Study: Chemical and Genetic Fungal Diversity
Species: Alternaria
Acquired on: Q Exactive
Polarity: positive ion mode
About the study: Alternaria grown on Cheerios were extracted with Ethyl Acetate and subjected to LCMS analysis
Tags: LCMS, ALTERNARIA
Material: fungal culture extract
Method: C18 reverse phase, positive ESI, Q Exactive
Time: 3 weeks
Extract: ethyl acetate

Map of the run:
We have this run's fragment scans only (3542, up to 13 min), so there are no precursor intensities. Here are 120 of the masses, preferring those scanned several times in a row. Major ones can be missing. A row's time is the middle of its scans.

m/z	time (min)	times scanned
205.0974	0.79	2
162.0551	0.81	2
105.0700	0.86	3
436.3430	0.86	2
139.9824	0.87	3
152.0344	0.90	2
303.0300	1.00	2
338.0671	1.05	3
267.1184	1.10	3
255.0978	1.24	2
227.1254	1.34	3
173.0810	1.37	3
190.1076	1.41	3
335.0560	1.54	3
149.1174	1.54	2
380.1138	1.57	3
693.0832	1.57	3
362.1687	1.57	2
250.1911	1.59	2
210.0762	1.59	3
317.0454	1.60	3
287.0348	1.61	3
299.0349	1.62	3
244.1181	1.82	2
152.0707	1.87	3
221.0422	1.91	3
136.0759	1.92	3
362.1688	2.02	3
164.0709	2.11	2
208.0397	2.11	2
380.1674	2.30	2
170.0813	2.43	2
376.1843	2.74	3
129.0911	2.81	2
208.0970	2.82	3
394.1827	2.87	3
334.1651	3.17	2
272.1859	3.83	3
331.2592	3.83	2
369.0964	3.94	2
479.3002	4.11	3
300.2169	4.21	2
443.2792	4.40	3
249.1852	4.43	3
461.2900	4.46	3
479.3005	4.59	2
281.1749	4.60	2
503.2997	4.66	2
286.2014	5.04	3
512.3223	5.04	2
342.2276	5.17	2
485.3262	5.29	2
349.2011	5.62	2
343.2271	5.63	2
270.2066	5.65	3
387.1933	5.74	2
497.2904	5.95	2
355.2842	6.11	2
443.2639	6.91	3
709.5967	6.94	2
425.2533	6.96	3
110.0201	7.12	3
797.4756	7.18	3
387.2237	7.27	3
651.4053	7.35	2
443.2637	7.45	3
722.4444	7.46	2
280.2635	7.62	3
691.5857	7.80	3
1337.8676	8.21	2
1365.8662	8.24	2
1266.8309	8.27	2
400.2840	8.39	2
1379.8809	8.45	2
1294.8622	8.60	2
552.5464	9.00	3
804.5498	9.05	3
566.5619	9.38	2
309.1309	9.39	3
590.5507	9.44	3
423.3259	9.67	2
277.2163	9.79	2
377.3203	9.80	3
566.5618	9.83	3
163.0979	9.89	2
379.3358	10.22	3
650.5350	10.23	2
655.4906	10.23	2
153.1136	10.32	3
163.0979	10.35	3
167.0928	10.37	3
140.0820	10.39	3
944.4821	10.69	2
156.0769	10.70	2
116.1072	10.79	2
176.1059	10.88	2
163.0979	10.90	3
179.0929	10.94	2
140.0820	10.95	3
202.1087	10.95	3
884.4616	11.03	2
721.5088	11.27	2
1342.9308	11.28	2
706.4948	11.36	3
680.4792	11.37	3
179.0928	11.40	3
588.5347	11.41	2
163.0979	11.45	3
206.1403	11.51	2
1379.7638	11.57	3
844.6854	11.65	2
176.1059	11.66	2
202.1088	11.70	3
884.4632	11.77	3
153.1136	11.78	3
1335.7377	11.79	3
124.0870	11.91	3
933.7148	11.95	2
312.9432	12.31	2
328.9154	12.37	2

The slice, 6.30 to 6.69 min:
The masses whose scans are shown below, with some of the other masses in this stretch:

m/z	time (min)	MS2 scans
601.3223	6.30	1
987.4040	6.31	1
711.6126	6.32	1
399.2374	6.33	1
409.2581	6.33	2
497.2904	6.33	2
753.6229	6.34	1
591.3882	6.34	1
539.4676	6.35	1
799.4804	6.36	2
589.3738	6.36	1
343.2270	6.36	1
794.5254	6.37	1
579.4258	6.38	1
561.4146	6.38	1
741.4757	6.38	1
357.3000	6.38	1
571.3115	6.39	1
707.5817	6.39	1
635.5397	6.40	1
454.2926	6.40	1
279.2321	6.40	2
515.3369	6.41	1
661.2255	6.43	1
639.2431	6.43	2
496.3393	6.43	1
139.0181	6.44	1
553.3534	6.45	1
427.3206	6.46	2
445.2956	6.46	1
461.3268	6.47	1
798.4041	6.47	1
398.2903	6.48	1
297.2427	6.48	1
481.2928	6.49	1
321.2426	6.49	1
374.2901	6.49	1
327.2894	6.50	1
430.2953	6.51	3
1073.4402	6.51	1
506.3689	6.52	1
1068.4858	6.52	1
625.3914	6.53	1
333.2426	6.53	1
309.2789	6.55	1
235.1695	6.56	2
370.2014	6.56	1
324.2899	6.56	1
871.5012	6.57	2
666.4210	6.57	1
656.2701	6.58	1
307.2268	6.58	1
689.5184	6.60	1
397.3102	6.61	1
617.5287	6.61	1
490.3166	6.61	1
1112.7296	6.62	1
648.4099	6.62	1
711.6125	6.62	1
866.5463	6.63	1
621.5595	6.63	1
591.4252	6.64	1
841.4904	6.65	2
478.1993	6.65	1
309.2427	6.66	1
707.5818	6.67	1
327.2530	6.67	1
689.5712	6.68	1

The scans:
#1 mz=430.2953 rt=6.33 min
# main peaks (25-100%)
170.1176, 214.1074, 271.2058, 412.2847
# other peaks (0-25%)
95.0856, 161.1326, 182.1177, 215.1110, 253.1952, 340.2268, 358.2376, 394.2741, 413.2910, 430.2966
C26H39NO4, [M+H]+: CCC(C)c1c(O)c(C(=O)C2C3C(C)CC(C)CC3C=CC2C2(C)OC2C)c(O)n1C or an isomer (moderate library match).

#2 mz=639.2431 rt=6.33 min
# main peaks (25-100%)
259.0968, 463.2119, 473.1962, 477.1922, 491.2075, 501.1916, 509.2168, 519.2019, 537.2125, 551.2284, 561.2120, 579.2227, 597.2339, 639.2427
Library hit: CC(=O)OC1(C)C(=O)C2=COC3(C=C2C(=C2C(=O)C(C)(OC(C)=O)C(=O)C4=COC5(CCCC(C)O5)CC42)C1=O)CCCC(C)O3; C34H38O12; [M+H]+. No standard was run, so an isomer is possible.

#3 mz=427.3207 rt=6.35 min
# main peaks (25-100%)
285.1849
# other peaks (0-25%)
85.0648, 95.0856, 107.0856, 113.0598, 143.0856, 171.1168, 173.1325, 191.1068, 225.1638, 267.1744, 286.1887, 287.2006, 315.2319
Ion formula probably C28H43O3+. Class: Steroids and steroid derivatives.

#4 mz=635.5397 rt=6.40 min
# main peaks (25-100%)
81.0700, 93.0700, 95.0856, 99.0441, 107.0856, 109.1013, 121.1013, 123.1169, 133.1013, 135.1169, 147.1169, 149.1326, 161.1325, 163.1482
Formula only (level 4): ion C43H71O3+; adduct uncertain.

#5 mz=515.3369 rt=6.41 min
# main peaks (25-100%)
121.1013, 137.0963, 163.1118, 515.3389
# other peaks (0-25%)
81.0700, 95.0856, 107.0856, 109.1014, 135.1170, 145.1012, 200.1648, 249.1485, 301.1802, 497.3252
Composition C31H47O6+; not identified further.

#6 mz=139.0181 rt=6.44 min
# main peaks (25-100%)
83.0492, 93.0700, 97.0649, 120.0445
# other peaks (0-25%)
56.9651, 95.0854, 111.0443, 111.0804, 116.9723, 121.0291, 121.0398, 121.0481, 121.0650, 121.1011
Probably not a sample metabolite as such: calcium adduct ion, CaC4H7N2O+. This scan alone may not settle the call.

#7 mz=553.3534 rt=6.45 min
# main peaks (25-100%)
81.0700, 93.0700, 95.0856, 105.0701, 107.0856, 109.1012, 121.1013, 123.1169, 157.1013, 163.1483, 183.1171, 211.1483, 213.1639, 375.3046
By mass alone: 157.1013 C12H13+, 107.0856 C8H11+, 95.0856 C7H11+, 93.0700 C7H9+, 81.0700 C6H9+. Tentative formulas, best first: C34H49O6+, score 0.55.

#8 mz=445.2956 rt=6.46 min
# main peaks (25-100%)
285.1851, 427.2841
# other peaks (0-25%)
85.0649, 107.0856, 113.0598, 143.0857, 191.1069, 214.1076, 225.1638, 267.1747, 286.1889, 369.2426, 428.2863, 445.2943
Composition C27H41O5+; not identified further. Class: Steroids and steroid derivatives.

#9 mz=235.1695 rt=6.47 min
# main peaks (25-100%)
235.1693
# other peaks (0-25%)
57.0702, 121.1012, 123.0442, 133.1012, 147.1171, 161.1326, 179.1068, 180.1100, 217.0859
Mass differences fit C4H8 to 179.1068. [M+H]+ of C15H22O2, probably 3,5-Ditert-butyl-4-hydroxybenzaldehyde, CC(C)(C)c1cc(C=O)cc(C(C)(C)C)c1O.
Chance of each structure for C15H22O2 [M+H]+:
- 0.88 3,5-Ditert-butyl-4-hydroxybenzaldehyde, CC(C)(C)c1cc(C=O)cc(C(C)(C)C)c1O
- 0.06 3,5-Di-tert-butylsalicylaldehyde, CC(C)(C)c1cc(C=O)c(O)c(C(C)(C)C)c1
- 0.06 none of these

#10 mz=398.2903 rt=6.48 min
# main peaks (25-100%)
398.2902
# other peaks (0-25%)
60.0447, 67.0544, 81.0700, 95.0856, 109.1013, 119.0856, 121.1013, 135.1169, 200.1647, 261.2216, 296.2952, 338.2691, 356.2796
Composition C22H40NO5+; not identified further.

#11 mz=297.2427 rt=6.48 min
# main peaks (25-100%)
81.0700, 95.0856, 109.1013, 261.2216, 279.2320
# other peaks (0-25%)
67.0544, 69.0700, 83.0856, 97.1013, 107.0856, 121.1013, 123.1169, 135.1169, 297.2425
Composition C18H33O3+; not identified further.

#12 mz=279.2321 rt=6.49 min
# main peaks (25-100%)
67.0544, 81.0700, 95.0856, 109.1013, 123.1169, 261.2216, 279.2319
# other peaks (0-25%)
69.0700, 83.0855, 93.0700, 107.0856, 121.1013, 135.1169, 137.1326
Composition C18H31O2+; not identified further. Class: Fatty Acyls.

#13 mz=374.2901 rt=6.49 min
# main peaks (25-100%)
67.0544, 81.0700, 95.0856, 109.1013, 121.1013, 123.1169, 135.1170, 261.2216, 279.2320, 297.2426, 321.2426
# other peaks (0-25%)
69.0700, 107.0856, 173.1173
Ion C20H40NO5+, likely [M+NH4]+ of C20H36O5; structure open.

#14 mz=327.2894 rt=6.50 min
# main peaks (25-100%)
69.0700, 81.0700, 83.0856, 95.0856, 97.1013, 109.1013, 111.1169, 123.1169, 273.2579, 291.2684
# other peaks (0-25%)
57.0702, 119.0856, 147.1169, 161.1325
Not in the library, but it fragments like 16-hydroxypalmitic acid (O=C(O)CCCCCCCCCCCCCCCO) offset by +54.0470 = +C4H6. So [M+H]+ of C20H38O3. Treat the relationship as a lead only.

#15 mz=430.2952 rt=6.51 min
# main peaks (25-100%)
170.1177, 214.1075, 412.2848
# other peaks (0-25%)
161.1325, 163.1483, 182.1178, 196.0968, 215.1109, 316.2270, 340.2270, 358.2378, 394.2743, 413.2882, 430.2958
Level 2: C26H39NO4 | [M+H]+ | CCC(C)c1c(O)c(C(=O)C2C3C(C)CC(C)CC3C=CC2C2(C)OC2C)c(O)n1C

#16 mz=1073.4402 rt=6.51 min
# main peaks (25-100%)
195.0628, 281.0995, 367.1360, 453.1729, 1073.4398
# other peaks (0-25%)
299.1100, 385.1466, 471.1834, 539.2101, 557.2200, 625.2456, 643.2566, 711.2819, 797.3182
Ion C48H74NaO25+, likely [M+Na]+ of C48H74O25; structure open. Class: Carboxylic acids and derivatives.
Chance of each structure for C48H74O25 [M+Na]+:
- 0.22 CC(O)CC(=O)OC(C)CC(=O)OC(C)CC(=O)OC(C)CC(=O)OC(C)CC(=O)OC(C)CC(=O)OC(C)CC(=O)OC(C)CC(=O)OC(C)CC(=O)OC(C)CC(=O)OC(C)CC(=O)OC(C)CC(=O)O (in silico)
- 0.78 none of these

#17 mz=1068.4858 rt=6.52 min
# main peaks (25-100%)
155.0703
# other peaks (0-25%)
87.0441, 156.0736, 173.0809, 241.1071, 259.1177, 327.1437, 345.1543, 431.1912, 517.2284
Appears at about the same time as scan 16, and the two masses fit one molecule, C48H74O25, as [M+Na]+ there and [M+NH4]+ here. So this ion is probably C48H78NO25+.
Chance of each structure for C48H74O25 [M+NH4]+:
- 0.21 CC(O)CC(=O)OC(C)CC(=O)OC(C)CC(=O)OC(C)CC(=O)OC(C)CC(=O)OC(C)CC(=O)OC(C)CC(=O)OC(C)CC(=O)OC(C)CC(=O)OC(C)CC(=O)OC(C)CC(=O)OC(C)CC(=O)O (in silico)
- 0.79 none of these

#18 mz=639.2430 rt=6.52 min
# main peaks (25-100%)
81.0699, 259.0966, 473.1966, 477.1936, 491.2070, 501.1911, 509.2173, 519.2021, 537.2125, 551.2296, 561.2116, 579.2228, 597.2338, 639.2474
C34H38O12, [M+H]+, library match (level 2). SMILES CC(=O)OC1(C)C(=O)C2=COC3(C=C2C(=C2C(=O)C(C)(OC(C)=O)C(=O)C4=COC5(CCCC(C)O5)CC42)C1=O)CCCC(C)O3 A positional isomer or stereoisomer could give the same spectrum.

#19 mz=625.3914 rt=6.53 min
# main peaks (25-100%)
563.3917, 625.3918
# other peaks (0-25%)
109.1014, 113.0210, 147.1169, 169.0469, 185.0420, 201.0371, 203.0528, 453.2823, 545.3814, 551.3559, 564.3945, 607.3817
Ion C32H58NaO10+, likely [M+Na]+ of C32H58O10; structure open.
Chance of each structure for C32H58O10 [M+Na]+:
- 0.22 Bionectriol B, CCC(C)CC(C)CC(C)C(OC1OC(CO)C(O)C(O)C1O)C(C)C=C(C)C(O)C(C)C=C(C)C(O)C(C)C(=O)O
- 0.78 none of these

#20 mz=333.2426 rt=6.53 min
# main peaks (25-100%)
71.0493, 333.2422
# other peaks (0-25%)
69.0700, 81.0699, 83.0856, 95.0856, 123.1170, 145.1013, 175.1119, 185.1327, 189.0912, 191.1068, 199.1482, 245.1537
Composition C21H33O3+; not identified further.

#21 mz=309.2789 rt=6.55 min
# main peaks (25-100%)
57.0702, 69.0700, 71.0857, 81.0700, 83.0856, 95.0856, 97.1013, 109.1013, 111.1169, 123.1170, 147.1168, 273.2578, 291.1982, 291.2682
Comes out with scan 14, and the two masses fit one molecule, C20H38O3, as [M+H]+ there and [M+H-H2O]+ here. That would make the ion C20H37O2+.

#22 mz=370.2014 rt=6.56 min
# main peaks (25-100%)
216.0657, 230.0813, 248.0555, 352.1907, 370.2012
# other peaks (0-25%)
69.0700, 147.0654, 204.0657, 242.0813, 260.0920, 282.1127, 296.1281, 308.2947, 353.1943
Composition C22H28NO4+; not identified further.

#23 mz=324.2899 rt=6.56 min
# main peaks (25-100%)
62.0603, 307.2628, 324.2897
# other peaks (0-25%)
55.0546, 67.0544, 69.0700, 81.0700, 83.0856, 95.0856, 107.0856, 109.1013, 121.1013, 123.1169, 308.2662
Lipid NAE 18:2 (C20H37NO2, [M+H]+); chains and positions are not fixed.

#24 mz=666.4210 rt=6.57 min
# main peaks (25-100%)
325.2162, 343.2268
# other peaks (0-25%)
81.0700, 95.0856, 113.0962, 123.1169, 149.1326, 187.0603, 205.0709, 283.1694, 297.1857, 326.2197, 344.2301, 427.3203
Ion C36H60NO10+, likely [M+NH4]+ of C36H56O10; structure open.
Chance of each structure for C36H56O10 [M+NH4]+:
- 0.33 CC(=O)OC1CC2OC(=O)CC3C(CCC4(C)C(C(C)C(OC(C)=O)C(OC(C)=O)C(C)C(C)C)CCC34)C2(C)CC1OC(C)=O
- 0.04 CC(=O)OC1CC2C(=O)OCC3C(CCC4(C)C(C(C)C(OC(C)=O)C(OC(C)=O)C(C)C(C)C)CCC34)C2(C)CC1OC(C)=O
- 0.63 none of these

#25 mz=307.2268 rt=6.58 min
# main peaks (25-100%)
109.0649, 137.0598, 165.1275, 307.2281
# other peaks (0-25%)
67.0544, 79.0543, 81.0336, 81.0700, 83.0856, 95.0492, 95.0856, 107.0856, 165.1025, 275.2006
Composition C19H31O3+; not identified further.

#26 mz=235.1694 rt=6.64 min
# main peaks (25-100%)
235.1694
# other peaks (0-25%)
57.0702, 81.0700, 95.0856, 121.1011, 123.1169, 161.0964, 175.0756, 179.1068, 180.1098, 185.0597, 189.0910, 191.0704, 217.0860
Ion C15H23O2+, likely [M+H]+ of C15H22O2; structure open.
Chance of each structure for C15H22O2 [M+H]+:
- 0.38 3,5-Ditert-butyl-4-hydroxybenzaldehyde, CC(C)(C)c1cc(C=O)cc(C(C)(C)C)c1O
- 0.19 3,5-Di-tert-butylsalicylaldehyde, CC(C)(C)c1cc(C=O)c(O)c(C(C)(C)C)c1
- 0.04 3,5-Di-tert-butylbenzoic acid, CC(C)(C)c1cc(C(=O)O)cc(C(C)(C)C)c1
- 0.39 none of these

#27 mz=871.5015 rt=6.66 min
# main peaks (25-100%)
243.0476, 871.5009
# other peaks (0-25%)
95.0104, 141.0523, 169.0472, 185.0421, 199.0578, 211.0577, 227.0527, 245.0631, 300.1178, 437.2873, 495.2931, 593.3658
Ion formula probably C43H76NaO16+.
Chance of each structure for C43H76O16 [M+Na]+:
- 0.11 CCC(C)CC(C)CC(C)C(OC1OC(COC(C)=O)C(O)C(O)C1O)C(C)C=C(C)C(O)C(C)C=C(C)C(O)C(C)C=C(C)C(=O)OCC(O)C(O)C(O)C(O)CO
- 0.07 CCC(C)CC(C)CC(C)C(OC1OC(COC(C)=O)C(O)C(O)C1O)C(C)C=C(C)C(O)C(C)C=C(C)C(O)C(C)C=C(C)C(=O)OC(C(O)CO)C(O)C(O)CO
- 0.82 none of these

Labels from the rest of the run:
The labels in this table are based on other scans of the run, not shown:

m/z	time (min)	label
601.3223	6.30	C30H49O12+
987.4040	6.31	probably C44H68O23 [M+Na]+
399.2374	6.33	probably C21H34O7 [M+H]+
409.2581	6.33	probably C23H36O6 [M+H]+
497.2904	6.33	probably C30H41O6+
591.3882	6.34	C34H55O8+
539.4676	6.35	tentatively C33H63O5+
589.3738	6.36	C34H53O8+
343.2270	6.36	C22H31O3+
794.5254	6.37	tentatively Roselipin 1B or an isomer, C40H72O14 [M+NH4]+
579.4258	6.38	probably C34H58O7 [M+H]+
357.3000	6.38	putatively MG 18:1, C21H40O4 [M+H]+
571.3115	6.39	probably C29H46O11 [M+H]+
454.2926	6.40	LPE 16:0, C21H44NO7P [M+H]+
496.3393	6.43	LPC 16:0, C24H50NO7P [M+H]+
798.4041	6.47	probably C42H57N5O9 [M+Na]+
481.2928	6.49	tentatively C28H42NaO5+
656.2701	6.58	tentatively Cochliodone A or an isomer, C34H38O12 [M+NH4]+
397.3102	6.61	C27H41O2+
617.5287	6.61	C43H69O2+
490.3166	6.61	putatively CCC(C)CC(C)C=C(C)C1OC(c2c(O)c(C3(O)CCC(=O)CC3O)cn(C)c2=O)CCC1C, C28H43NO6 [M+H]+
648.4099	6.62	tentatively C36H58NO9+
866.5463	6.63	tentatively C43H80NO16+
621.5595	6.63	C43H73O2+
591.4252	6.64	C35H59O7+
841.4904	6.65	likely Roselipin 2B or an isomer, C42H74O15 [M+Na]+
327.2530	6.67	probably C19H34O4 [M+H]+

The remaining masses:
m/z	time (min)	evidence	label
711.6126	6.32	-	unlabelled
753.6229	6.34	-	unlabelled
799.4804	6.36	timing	probably [M+Na]+ of the molecule that gives 794.5254 (tentatively Roselipin 1B or an isomer)
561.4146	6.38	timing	probably [M+H-H2O]+ of the molecule that gives 579.4258 (C34H58O7)
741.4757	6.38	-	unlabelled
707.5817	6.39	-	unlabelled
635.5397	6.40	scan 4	C43H71O3+
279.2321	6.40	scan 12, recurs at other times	C18H31O2+ (perhaps background, or a peak's tail)
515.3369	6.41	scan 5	C31H47O6+
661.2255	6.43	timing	probably [M+Na]+ of the molecule that gives 639.2431 (C34H38O12)
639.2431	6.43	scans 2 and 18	putatively CC(=O)OC1(C)C(=O)C2=COC3(C=C2C(=C2C(=O)C(C)(OC(C)=O)C(=O)C4=COC5(CCCC(C)O5)CC42)C1=O)CCCC(C)O3, C34H38O12 [M+H]+
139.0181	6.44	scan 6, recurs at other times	probably a calcium adduct ion (perhaps background, or a peak's tail)
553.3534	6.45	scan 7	unlabelled
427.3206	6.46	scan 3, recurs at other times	tentatively C28H43O3+ (perhaps background, or a peak's tail)
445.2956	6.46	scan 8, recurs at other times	C27H41O5+ (perhaps background, or a peak's tail)
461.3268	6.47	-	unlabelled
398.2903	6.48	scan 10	C22H40NO5+
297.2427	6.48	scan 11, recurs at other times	C18H33O3+ (perhaps background, or a peak's tail)
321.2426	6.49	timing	probably [M+H-2H2O]+ of the molecule that gives 374.2901 (C20H36O5)
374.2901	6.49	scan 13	probably C20H36O5 [M+NH4]+
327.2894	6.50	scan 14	probably C20H38O3 [M+H]+
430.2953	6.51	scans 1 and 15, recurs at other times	putatively CCC(C)c1c(O)c(C(=O)C2C3C(C)CC(C)CC3C=CC2C2(C)OC2C)c(O)n1C, C26H39NO4 [M+H]+ (perhaps background, or a peak's tail)
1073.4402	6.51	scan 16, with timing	probably [M+Na]+ of the molecule that gives 1068.4858 (C48H74O25)
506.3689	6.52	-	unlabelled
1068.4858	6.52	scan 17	probably C48H74O25 [M+NH4]+
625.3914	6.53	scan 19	probably C32H58O10 [M+Na]+
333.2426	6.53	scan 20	C21H33O3+
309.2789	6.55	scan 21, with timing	probably [M+H-H2O]+ of the molecule that gives 327.2894 (C20H38O3)
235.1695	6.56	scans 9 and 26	likely 3,5-Ditert-butyl-4-hydroxybenzaldehyde, C15H22O2 [M+H]+, usually a lab contaminant
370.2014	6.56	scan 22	C22H28NO4+
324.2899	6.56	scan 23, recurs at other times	NAE 18:2, C20H37NO2 [M+H]+ (perhaps background, or a peak's tail)
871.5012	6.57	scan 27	tentatively C43H76NaO16+
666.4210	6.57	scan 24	probably C36H56O10 [M+NH4]+
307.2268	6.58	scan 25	C19H31O3+
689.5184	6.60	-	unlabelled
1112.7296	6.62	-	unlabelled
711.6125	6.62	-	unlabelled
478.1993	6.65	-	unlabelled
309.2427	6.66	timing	probably [M+H-H2O]+ of the molecule that gives 327.2530 (C19H34O4)
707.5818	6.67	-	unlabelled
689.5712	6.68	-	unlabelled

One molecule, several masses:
- At 6.37 min, 2 masses probably come from one molecule, tentatively Roselipin 1B or an isomer (C40H72O14): 794.5254 [M+NH4]+ and 799.4804 [M+Na]+.
- At 6.38 min, 2 masses probably come from one molecule, C34H58O7: 579.4258 [M+H]+ and 561.4146 [M+H-H2O]+.
- At 6.43 min, 2 masses probably come from one molecule, putatively CC(=O)OC1(C)C(=O)C2=COC3(C=C2C(=C2C(=O)C(C)(OC(C)=O)C(=O)C4=COC5(CCCC(C)O5)CC42)C1=O)CCCC(C)O3 (C34H38O12): 639.2431 [M+H]+ and 661.2255 [M+Na]+.
- At 6.49 min, 2 masses probably come from one molecule, C20H36O5: 374.2901 [M+NH4]+ and 321.2426 [M+H-2H2O]+.
- At 6.50 min, 2 masses probably come from one molecule, C20H38O3: 327.2894 [M+H]+ and 309.2789 [M+H-H2O]+.
- At 6.52 min, 2 masses probably come from one molecule, C48H74O25: 1068.4858 [M+NH4]+ and 1073.4402 [M+Na]+.
- At 6.67 min, 2 masses probably come from one molecule, C19H34O4: 327.2530 [M+H]+ and 309.2427 [M+H-H2O]+.